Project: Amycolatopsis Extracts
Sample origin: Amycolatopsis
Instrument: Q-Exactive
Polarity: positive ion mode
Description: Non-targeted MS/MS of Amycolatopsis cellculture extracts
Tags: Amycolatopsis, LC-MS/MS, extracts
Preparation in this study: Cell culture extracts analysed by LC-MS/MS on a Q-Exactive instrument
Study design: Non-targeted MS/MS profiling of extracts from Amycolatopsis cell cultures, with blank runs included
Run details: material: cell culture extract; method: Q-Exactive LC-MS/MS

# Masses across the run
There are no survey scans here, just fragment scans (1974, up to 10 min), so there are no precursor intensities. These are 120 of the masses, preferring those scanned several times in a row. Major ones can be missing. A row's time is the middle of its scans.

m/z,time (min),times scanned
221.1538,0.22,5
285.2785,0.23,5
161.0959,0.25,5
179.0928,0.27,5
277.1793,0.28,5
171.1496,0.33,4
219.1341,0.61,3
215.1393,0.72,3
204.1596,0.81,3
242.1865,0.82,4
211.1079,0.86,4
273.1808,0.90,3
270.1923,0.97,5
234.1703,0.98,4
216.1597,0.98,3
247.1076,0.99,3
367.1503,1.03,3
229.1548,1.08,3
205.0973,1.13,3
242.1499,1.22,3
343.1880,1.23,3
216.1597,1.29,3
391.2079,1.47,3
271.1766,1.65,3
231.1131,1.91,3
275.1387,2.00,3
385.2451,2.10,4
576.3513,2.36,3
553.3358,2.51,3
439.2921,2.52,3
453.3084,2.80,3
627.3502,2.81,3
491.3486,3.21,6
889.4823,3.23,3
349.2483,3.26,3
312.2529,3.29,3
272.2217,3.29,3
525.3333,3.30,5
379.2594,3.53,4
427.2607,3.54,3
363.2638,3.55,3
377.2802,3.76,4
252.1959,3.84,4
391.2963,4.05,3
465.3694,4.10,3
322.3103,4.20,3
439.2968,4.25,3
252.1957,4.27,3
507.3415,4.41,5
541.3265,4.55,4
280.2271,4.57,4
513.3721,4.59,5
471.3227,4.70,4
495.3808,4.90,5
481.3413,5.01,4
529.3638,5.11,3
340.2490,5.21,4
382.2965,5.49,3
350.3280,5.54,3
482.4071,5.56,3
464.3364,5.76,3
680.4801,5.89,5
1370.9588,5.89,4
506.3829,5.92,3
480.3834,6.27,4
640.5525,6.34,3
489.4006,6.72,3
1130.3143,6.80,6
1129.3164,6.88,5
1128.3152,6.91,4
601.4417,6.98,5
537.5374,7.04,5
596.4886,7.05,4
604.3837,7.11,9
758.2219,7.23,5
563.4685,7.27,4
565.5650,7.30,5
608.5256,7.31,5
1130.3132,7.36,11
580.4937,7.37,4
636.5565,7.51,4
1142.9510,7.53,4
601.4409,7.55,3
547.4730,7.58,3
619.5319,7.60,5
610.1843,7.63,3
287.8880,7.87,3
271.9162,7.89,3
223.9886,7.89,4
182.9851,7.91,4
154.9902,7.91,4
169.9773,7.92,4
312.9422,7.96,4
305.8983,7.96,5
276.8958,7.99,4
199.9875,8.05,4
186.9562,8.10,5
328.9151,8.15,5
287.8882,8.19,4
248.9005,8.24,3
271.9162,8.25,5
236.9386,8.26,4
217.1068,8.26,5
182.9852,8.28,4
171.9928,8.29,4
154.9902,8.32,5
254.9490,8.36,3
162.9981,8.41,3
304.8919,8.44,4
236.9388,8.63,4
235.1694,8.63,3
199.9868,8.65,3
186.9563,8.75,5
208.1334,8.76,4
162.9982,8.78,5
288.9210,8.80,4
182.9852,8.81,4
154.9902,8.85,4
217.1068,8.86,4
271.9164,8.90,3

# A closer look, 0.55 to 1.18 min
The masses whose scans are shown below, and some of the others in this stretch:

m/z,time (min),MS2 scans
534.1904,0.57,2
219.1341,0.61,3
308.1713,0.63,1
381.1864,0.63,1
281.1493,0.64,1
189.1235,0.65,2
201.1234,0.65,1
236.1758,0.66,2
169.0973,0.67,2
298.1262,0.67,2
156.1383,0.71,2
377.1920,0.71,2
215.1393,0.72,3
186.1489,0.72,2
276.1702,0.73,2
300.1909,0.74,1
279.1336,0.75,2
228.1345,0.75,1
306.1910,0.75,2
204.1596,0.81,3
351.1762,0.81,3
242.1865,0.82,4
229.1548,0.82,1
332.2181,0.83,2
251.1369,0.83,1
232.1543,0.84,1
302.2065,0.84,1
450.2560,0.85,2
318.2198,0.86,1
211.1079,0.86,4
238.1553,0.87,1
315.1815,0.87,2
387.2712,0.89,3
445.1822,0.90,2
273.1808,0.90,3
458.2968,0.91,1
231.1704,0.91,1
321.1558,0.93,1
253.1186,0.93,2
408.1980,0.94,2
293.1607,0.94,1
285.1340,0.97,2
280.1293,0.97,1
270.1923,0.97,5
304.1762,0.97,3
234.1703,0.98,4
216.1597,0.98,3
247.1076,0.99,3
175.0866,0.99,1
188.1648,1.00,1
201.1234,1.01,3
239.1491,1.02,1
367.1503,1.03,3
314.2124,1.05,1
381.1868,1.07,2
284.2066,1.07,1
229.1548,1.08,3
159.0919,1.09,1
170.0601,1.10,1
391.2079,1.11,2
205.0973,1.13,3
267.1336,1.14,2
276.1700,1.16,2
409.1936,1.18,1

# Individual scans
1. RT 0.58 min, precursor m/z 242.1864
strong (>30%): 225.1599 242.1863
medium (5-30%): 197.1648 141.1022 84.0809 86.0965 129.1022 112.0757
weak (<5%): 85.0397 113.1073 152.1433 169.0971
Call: C12H24N3O2+; most likely C12H23N3O2 as [M+H]+. No structure assigned.
Possible structures for C12H23N3O2 [M+H]+ (probability):
  3-(4-aminobutyl)-6-(2-methylpropyl)piperazine-2,5-dione, CC(C)CC1NC(=O)C(CCCCN)NC1=O 0.40
  3-(4-aminobutyl)-6-[(2S)-butan-2-yl]piperazine-2,5-dione, CCC(C)C1NC(=O)C(CCCCN)NC1=O (in silico) 0.10
  other 0.50
Peak assignments:
  242.1863: C12H24N3O2+ (precursor)
  225.1599: C12H21N2O2+
  197.1648: C11H21N2O+
  141.1022: C7H13N2O+
  129.1022: C6H13N2O+
  113.1073: C6H13N2+
  112.0757: C6H10NO+
  86.0965: C5H12N+
  85.0397: C3H5N2O+
  84.0809: C5H10N+

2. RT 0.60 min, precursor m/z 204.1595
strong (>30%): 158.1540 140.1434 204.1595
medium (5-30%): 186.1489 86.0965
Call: C10H22NO3+; most likely C10H21NO3 as [M+H]+. No structure assigned. Class: Carboxylic acids and derivatives.
Possible structures for C10H21NO3 [M+H]+ (probability):
  2-(2-hydroxybutylamino)-4-methylpentanoic acid, CCC(O)CNC(CC(C)C)C(=O)O 0.21
  2-(3-hydroxybutan-2-ylamino)-4-methylpentanoic acid, CC(C)CC(NC(C)C(C)O)C(=O)O 0.16
  other 0.63
Peak assignments:
  204.1595: C10H22NO3+ (precursor)
  186.1489: C10H20NO2+
  158.1540: C9H20NO+
  140.1434: C9H18N+
  86.0965: C5H12N+

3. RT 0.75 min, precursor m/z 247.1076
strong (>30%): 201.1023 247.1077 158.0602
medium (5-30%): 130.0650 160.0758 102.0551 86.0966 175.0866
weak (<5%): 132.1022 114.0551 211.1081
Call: C13H15N2O3+; most likely C13H14N2O3 as [M+H]+. No structure assigned. Class: Carboxylic acids and derivatives.
Peak assignments:
  247.1077: C13H15N2O3+ (precursor)
  201.1023: C12H13N2O+
  175.0866: C10H11N2O+
  160.0758: C10H10NO+
  158.0602: C10H8NO+
  130.0650: C9H8N+
  114.0551: C5H8NO2+
  102.0551: C4H8NO2+

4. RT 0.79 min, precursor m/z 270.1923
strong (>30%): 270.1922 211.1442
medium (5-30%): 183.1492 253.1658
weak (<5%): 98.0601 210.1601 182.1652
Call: The ion is C12H24N5O2+. Class: Carboxylic acids and derivatives.
Peak assignments:
  270.1922: C12H24N5O2+ (precursor)
  253.1658: C12H21N4O2+
  211.1442: C11H19N2O2+
  183.1492: C10H19N2O+
  98.0601: C5H8NO+

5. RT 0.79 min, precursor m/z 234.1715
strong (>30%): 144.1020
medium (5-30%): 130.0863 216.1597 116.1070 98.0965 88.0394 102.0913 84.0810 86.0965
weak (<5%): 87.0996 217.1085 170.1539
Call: C11H24NO4+; most likely C11H23NO4 as [M+H]+. No structure assigned. Class: Carboxylic acids and derivatives.
Possible structures for C11H23NO4 [M+H]+ (probability):
  CC(C)CC(NCC(O)C(C)(C)O)C(=O)O (in silico) 0.20
  other 0.80
Peak assignments:
  216.1597: C11H22NO3+
  144.1020: C7H14NO2+
  130.0863: C6H12NO2+
  116.1070: C6H14NO+
  102.0913: C5H12NO+
  98.0965: C6H12N+
  88.0394: C3H6NO2+
  86.0965: C5H12N+
  84.0810: C5H10N+

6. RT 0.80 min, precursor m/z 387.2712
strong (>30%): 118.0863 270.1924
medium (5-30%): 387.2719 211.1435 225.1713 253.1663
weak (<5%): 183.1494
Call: Ion formula probably C17H35N6O4+.
Peak assignments:
  387.2719: C17H35N6O4+ (precursor)
  270.1924: C12H24N5O2+
  253.1663: C12H21N4O2+
  225.1713: C11H21N4O+
  211.1435: C11H19N2O2+
  118.0863: C5H12NO2+

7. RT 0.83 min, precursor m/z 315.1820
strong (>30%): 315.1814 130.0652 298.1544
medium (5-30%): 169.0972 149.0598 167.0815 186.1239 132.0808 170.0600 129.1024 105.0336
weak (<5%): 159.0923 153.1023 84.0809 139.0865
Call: C17H23N4O2+; most likely C17H22N4O2 as [M+H]+. No structure assigned.
Peak assignments:
  315.1814: C17H23N4O2+ (precursor)
  298.1544: C17H20N3O2+
  186.1239: C8H16N3O2+
  170.0600: C11H8NO+
  169.0972: C8H13N2O2+
  167.0815: C8H11N2O2+
  159.0923: C10H11N2+
  153.1023: C8H13N2O+
  149.0598: C9H9O2+
  139.0865: C7H11N2O+
  132.0808: C9H10N+
  130.0652: C9H8N+
  129.1024: C6H13N2O+
  105.0336: C7H5O+
  84.0809: C5H10N+

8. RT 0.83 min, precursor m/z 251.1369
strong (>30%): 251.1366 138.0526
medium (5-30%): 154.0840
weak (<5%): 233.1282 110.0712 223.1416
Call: C11H20N2NaO3+; most likely C11H20N2O3 as [M+Na]+. No structure assigned. Class: Carboxylic acids and derivatives.
Possible structures for C11H20N2O3 [M+Na]+ (probability):
  Leucylproline, CC(C)CC(N)C(=O)N1CCCC1C(=O)O 0.10
  H-Ile-Pro-OH, CCC(C)C(N)C(=O)N1CCCC1C(=O)O 0.10
  Pro-ile, CCC(C)C(NC(=O)C1CCCN1)C(=O)O 0.05
  other 0.75
Peak assignments:
  251.1366: C11H20N2NaO3+ (precursor)
  223.1416: C10H20N2NaO2+
  154.0840: C6H13NNaO2+
  138.0526: C5H9NNaO2+

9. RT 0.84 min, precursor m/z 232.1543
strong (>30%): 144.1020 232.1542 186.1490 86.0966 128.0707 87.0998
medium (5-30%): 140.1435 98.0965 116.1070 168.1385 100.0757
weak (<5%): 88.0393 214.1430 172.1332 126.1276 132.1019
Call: The ion is C11H22NO4+. Class: Carboxylic acids and derivatives.
Peak assignments:
  232.1542: C11H22NO4+ (precursor)
  214.1430: C11H20NO3+
  186.1490: C10H20NO2+
  172.1332: C9H18NO2+
  168.1385: C10H18NO+
  144.1020: C7H14NO2+
  140.1435: C9H18N+
  128.0707: C6H10NO2+
  116.1070: C6H14NO+
  100.0757: C5H10NO+
  98.0965: C6H12N+
  88.0393: C3H6NO2+
  86.0966: C5H12N+

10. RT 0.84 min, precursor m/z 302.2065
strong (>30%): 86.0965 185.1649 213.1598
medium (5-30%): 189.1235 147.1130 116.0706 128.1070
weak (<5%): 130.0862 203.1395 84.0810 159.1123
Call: C14H28N3O4+; most likely C14H27N3O4 as [M+H]+. No structure assigned. Class: Polypeptides.
Peak assignments:
  213.1598: C11H21N2O2+
  189.1235: C8H17N2O3+
  185.1649: C10H21N2O+
  147.1130: C6H15N2O2+
  130.0862: C6H12NO2+
  128.1070: C7H14NO+
  116.0706: C5H10NO2+
  86.0965: C5H12N+

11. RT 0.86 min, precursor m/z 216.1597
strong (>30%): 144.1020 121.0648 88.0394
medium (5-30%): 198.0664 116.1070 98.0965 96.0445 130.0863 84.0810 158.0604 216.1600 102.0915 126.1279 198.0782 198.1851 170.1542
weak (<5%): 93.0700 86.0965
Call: Elutes with scan 5, and the two masses fit one molecule, C11H23NO4, as [M+H]+ there and [M+H-H2O]+ here. The ion is then C11H22NO3+.
Peak assignments:
  216.1600: C11H22NO3+ (precursor)
  170.1542: C10H20NO+
  144.1020: C7H14NO2+
  130.0863: C6H12NO2+
  126.1279: C8H16N+
  121.0648: C8H9O+
  116.1070: C6H14NO+
  102.0915: C5H12NO+
  98.0965: C6H12N+
  96.0445: C5H6NO+
  88.0394: C3H6NO2+
  84.0810: C5H10N+

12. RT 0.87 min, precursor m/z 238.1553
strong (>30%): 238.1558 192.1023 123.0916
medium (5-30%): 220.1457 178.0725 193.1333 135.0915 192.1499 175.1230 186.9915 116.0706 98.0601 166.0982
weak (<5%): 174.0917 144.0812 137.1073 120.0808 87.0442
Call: C12H20N3O2+; most likely C12H19N3O2 as [M+H]+. No structure assigned.
Peak assignments:
  238.1558: C12H20N3O2+ (precursor)
  220.1457: C12H18N3O+
  193.1333: C11H17N2O+
  192.1499: C11H18N3+
  192.1023: C11H14NO2+
  175.1230: C11H15N2+
  174.0917: C11H12NO+
  166.0982: C8H12N3O+
  144.0812: C10H10N+
  137.1073: C8H13N2+
  135.0915: C8H11N2+
  123.0916: C7H11N2+
  120.0808: C8H10N+
  116.0706: C5H10NO2+
  98.0601: C5H8NO+
  87.0442: C4H7O2+

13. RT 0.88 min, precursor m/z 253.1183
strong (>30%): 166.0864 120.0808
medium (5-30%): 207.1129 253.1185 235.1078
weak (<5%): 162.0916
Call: Level 3: C12H16N2O4 | [M+H]+ | Ser-phe or isomer | NC(CO)C(=O)NC(Cc1ccccc1)C(=O)O. Belongs to Organic acids and derivatives / Carboxylic acids and derivatives.
Peak assignments:
  253.1185: C12H17N2O4+ (precursor)
  235.1078: C12H15N2O3+
  207.1129: C11H15N2O2+
  166.0864: C9H12NO2+
  162.0916: C10H12NO+
  120.0808: C8H10N+

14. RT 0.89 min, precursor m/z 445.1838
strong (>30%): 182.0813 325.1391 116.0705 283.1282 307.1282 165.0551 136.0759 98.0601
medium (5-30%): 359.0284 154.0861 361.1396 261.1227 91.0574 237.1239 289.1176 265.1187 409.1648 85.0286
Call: Ion formula probably C19H29N2O10+.
Peak assignments:
  361.1396: C18H21N2O6+
  325.1391: C15H21N2O6+
  307.1282: C15H19N2O5+
  283.1282: C13H19N2O5+
  265.1187: C13H17N2O4+
  261.1227: C14H17N2O3+
  237.1239: C12H17N2O3+
  182.0813: C9H12NO3+
  165.0551: C9H9O3+
  154.0861: C8H12NO2+
  136.0759: C8H10NO+
  116.0705: C5H10NO2+
  98.0601: C5H8NO+
  85.0286: C4H5O2+

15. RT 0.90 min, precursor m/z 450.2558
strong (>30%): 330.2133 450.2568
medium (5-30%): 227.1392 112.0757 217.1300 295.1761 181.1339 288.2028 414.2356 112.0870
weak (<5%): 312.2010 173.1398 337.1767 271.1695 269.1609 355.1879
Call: Not annotated.

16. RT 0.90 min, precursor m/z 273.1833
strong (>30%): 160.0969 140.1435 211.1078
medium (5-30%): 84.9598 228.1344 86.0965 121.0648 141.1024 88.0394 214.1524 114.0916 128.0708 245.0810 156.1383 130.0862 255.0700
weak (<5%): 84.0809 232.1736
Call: By mass alone: 140.1435 C9H18N+, 86.0965 C5H12N+.

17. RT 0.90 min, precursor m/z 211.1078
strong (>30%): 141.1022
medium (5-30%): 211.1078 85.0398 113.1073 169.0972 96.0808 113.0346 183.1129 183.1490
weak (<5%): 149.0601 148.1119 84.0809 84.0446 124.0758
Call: The ion is C10H15N2O3+. Class: Carboxylic acids and derivatives.
Possible structures (probability):
  CC(C)CC1NC(=O)C(CC(=O)O)NC1=O as [M+H-H2O]+ 0.25
  1-acetyl-3-(2-methylpropylidene)piperazine-2,5-dione, CC(=O)N1CC(=O)NC(=CC(C)C)C1=O as [M+H]+ 0.08
  other 0.67
Peak assignments:
  211.1078: C10H15N2O3+ (precursor)
  183.1129: C9H15N2O2+
  169.0972: C8H13N2O2+
  149.0601: C9H9O2+
  141.1022: C7H13N2O+
  113.1073: C6H13N2+
  113.0346: C4H5N2O2+
  96.0808: C6H10N+
  85.0398: C3H5N2O+

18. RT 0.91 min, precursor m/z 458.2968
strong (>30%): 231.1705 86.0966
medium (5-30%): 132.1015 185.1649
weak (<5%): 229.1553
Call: The ion is C21H40N5O6+.
Peak assignments:
  231.1705: C11H23N2O3+
  185.1649: C10H21N2O+
  132.1015: C6H14NO2+
  86.0966: C5H12N+

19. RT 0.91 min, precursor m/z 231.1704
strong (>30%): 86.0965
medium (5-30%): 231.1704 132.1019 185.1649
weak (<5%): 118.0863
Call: The ion is C11H23N2O3+. Class: Carboxylic acids and derivatives.
Peak assignments:
  231.1704: C11H23N2O3+ (precursor)
  185.1649: C10H21N2O+
  132.1019: C6H14NO2+
  86.0965: C5H12N+

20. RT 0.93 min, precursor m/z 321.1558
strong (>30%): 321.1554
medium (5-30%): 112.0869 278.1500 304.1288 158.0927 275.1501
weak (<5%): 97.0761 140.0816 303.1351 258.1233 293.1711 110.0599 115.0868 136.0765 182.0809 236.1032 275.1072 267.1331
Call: C15H21N4O4+; most likely C15H20N4O4 as [M+H]+. No structure assigned. Class: Carboxylic acids and derivatives.
Peak assignments:
  321.1554: C15H21N4O4+ (precursor)
  304.1288: C15H18N3O4+
  278.1500: C14H20N3O3+
  275.1501: C14H19N4O2+
  267.1331: C13H19N2O4+
  258.1233: C14H16N3O2+
  236.1032: C11H14N3O3+
  182.0809: C9H12NO3+
  158.0927: C6H12N3O2+
  140.0816: C6H10N3O+
  136.0765: C8H10NO+
  115.0868: C5H11N2O+
  112.0869: C5H10N3+
  110.0599: C6H8NO+
  97.0761: C5H9N2+

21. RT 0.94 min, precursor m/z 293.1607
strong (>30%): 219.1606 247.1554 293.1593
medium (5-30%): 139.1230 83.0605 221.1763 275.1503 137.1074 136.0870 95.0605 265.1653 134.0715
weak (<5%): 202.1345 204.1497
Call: The ion is C14H21N4O3+. Class: Carboxylic acids and derivatives.
Possible structures for C14H20N4O3 [M+H]+ (probability):
  CC(C)CC1NC=CN(C(Cc2cnc[nH]2)C(=O)O)C1=O (in silico) 0.10
  other 0.90
Peak assignments:
  293.1593: C14H21N4O3+ (precursor)
  275.1503: C14H19N4O2+
  265.1653: C13H21N4O2+
  247.1554: C13H19N4O+
  221.1763: C12H21N4+
  219.1606: C12H19N4+
  139.1230: C8H15N2+
  137.1074: C8H13N2+
  136.0870: C7H10N3+
  134.0715: C7H8N3+
  95.0605: C5H7N2+
  83.0605: C4H7N2+

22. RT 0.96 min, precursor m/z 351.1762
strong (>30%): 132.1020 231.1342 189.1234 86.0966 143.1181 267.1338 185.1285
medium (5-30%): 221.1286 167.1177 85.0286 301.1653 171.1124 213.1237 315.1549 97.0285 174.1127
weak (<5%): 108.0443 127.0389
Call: C14H27N2O8+; most likely C14H26N2O8 as [M+H]+. No structure assigned. Class: Carboxylic acids and derivatives.
Peak assignments:
  315.1549: C14H23N2O6+
  267.1338: C13H19N2O4+
  231.1342: C10H19N2O4+
  221.1286: C12H17N2O2+
  213.1237: C10H17N2O3+
  189.1234: C8H17N2O3+
  185.1285: C9H17N2O2+
  174.1127: C8H16NO3+
  171.1124: C8H15N2O2+
  167.1177: C9H15N2O+
  143.1181: C7H15N2O+
  132.1020: C6H14NO2+
  127.0389: C6H7O3+
  108.0443: C6H6NO+
  97.0285: C5H5O2+
  86.0966: C5H12N+
  85.0286: C4H5O2+

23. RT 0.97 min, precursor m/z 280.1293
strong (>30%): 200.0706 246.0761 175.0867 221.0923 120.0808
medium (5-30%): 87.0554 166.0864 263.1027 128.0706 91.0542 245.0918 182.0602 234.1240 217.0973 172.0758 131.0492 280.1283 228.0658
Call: [M+H]+ of asparaginyl-phenylalanine (C13H17N3O4); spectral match. NC(=O)CC(N)C(=O)NC(Cc1ccccc1)C(=O)O. Belongs to Organic acids and derivatives > Carboxylic acids and derivatives.
Peak assignments:
  280.1283: C13H18N3O4+ (precursor)
  263.1027: C13H15N2O4+
  245.0918: C13H13N2O3+
  234.1240: C12H16N3O2+
  221.0923: C11H13N2O3+
  217.0973: C12H13N2O2+
  200.0706: C12H10NO2+
  182.0602: C12H8NO+
  175.0867: C10H11N2O+
  172.0758: C11H10NO+
  166.0864: C9H12NO2+
  131.0492: C9H7O+
  128.0706: C6H10NO2+
  120.0808: C8H10N+ phenylalanine immonium
  91.0542: C7H7+ benzyl/tropylium
  87.0554: C3H7N2O+

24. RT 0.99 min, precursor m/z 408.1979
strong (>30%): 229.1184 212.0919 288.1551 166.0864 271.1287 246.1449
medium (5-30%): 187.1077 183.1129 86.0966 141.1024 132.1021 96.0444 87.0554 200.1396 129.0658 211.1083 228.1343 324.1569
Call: C16H30N3O9+; most likely C16H29N3O9 as [M+H]+. No structure assigned.
Possible structures for C16H29N3O9 [M+H]+ (probability):
  CC(C)CC(NC(=O)C(N)CC(=O)NC1OC(CO)C(O)C(O)C1O)C(=O)O (in silico) 0.11
  CCC(C)C(NC(=O)C(N)CC(=O)NC1OC(CO)C(O)C(O)C1O)C(=O)O (in silico) 0.04
  other 0.85
Peak assignments:
  324.1569: C15H22N3O5+
  288.1551: C12H22N3O5+
  271.1287: C12H19N2O5+
  246.1449: C10H20N3O4+
  229.1184: C10H17N2O4+
  228.1343: C10H18N3O3+
  212.0919: C10H14NO4+
  211.1083: C10H15N2O3+
  200.1396: C9H18N3O2+
  187.1077: C8H15N2O3+
  183.1129: C9H15N2O2+
  166.0864: C9H12NO2+
  141.1024: C7H13N2O+
  132.1021: C6H14NO2+
  129.0658: C5H9N2O2+
  96.0444: C5H6NO+
  87.0554: C3H7N2O+
  86.0966: C5H12N+

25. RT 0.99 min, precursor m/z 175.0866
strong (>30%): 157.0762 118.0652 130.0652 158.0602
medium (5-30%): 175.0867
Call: The ion is C10H11N2O+.
Peak assignments:
  175.0867: C10H11N2O+ (precursor)
  158.0602: C10H8NO+
  157.0762: C10H9N2+
  130.0652: C9H8N+
  118.0652: C8H8N+

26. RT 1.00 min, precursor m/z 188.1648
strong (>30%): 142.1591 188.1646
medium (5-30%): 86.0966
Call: C10H22NO2+; most likely C10H21NO2 as [M+H]+. No structure assigned. Class: Carboxylic acids and derivatives.
Peak assignments:
  188.1646: C10H22NO2+ (precursor)
  142.1591: C9H20N+
  86.0966: C5H12N+

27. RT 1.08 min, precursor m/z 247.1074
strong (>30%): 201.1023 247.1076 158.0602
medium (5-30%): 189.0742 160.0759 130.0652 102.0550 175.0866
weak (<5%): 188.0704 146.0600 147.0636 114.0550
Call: C13H15N2O3+; most likely C13H14N2O3 as [M+H]+. No structure assigned. Class: Carboxylic acids and derivatives.
Peak assignments:
  247.1076: C13H15N2O3+ (precursor)
  201.1023: C12H13N2O+
  175.0866: C10H11N2O+
  160.0759: C10H10NO+
  158.0602: C10H8NO+
  130.0652: C9H8N+
  102.0550: C4H8NO2+

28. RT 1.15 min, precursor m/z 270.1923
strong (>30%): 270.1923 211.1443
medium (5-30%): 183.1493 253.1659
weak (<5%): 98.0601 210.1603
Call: Tentatively cyclo(L-Leu-Arg), CC(C)CC1NC(=O)C(CCCNC(=N)N)NC1=O or a related isomer (C12H23N5O2, [M+H]+). Class: Carboxylic acids and derivatives.
Possible structures for C12H23N5O2 [M+H]+ (probability):
  cyclo(L-Leu-Arg), CC(C)CC1NC(=O)C(CCCNC(=N)N)NC1=O 0.36
  CCC(C)C1NC(=O)C(CCCNC(=N)N)NC1=O (in silico) 0.08
  other 0.56
Peak assignments:
  270.1923: C12H24N5O2+ (precursor)
  253.1659: C12H21N4O2+
  211.1443: C11H19N2O2+
  210.1603: C11H20N3O+
  183.1493: C10H19N2O+
  98.0601: C5H8NO+

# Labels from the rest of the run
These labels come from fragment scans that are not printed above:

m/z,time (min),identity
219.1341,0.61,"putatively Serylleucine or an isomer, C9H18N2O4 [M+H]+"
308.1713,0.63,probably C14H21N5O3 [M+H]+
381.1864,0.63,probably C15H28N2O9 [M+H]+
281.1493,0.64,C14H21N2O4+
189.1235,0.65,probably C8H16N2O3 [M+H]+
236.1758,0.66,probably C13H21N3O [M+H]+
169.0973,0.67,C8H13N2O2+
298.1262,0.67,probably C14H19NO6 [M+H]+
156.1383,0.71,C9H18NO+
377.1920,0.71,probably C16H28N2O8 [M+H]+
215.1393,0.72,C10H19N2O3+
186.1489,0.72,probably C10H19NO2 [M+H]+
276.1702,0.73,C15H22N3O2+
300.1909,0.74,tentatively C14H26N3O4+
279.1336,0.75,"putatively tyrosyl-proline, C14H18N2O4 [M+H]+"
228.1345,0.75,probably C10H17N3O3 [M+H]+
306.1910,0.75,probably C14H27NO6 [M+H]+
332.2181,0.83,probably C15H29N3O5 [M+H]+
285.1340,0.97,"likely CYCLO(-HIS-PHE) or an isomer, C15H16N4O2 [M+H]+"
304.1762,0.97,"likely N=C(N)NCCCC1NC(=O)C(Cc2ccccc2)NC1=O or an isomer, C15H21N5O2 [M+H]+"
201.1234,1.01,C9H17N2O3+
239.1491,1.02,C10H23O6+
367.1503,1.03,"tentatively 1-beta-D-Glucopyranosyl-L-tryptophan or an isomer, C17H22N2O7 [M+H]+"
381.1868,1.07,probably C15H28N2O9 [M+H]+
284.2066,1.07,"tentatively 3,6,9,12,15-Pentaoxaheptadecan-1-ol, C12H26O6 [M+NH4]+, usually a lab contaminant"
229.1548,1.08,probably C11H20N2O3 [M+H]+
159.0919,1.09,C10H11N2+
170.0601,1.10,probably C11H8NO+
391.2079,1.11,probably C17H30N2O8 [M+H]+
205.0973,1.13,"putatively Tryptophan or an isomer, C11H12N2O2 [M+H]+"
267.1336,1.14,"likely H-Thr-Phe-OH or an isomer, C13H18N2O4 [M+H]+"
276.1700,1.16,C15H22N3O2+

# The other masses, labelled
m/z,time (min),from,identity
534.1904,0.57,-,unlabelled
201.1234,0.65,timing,probably [M+H-H2O]+ of the molecule that gives 219.1341 (putatively Serylleucine or an isomer)
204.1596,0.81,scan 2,probably C10H21NO3 [M+H]+
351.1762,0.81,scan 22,probably C14H26N2O8 [M+H]+
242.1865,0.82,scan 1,probably C12H23N3O2 [M+H]+
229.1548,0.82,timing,probably [M+H]+ of the molecule that gives 251.1369 (C11H20N2O3)
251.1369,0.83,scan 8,probably C11H20N2O3 [M+Na]+
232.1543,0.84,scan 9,C11H22NO4+
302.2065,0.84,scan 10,probably C14H27N3O4 [M+H]+
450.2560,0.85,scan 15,unlabelled
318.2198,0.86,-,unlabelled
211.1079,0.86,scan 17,C10H15N2O3+
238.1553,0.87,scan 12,probably C12H19N3O2 [M+H]+
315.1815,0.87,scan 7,probably C17H22N4O2 [M+H]+
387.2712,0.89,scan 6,tentatively C17H35N6O4+
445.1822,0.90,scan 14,tentatively C19H29N2O10+
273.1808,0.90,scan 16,unlabelled
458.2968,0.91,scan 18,C21H40N5O6+
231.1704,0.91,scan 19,C11H23N2O3+
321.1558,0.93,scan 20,probably C15H20N4O4 [M+H]+
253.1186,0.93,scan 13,"tentatively Ser-phe or an isomer, C12H16N2O4 [M+H]+"
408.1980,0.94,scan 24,probably C16H29N3O9 [M+H]+
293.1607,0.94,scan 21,C14H21N4O3+
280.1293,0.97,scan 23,"putatively asparaginyl-phenylalanine, C13H17N3O4 [M+H]+"
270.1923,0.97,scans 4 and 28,"tentatively cyclo(L-Leu-Arg) or an isomer, C12H23N5O2 [M+H]+"
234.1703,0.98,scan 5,probably C11H23NO4 [M+H]+
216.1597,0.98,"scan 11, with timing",probably [M+H-H2O]+ of the molecule that gives 234.1703 (C11H23NO4)
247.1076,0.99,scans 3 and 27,probably C13H14N2O3 [M+H]+
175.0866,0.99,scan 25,C10H11N2O+
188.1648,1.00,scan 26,probably C10H21NO2 [M+H]+
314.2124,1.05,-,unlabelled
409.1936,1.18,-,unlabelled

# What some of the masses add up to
- At 0.61 min, 2 masses probably come from one molecule, putatively Serylleucine or an isomer (C9H18N2O4): 219.1341 [M+H]+ and 201.1234 [M+H-H2O]+.
- At 0.83 min, 2 masses probably come from one molecule, C11H20N2O3: 251.1369 [M+Na]+ and 229.1548 [M+H]+.
- At 0.98 min, 2 masses probably come from one molecule, C11H23NO4: 234.1703 [M+H]+ and 216.1597 [M+H-H2O]+.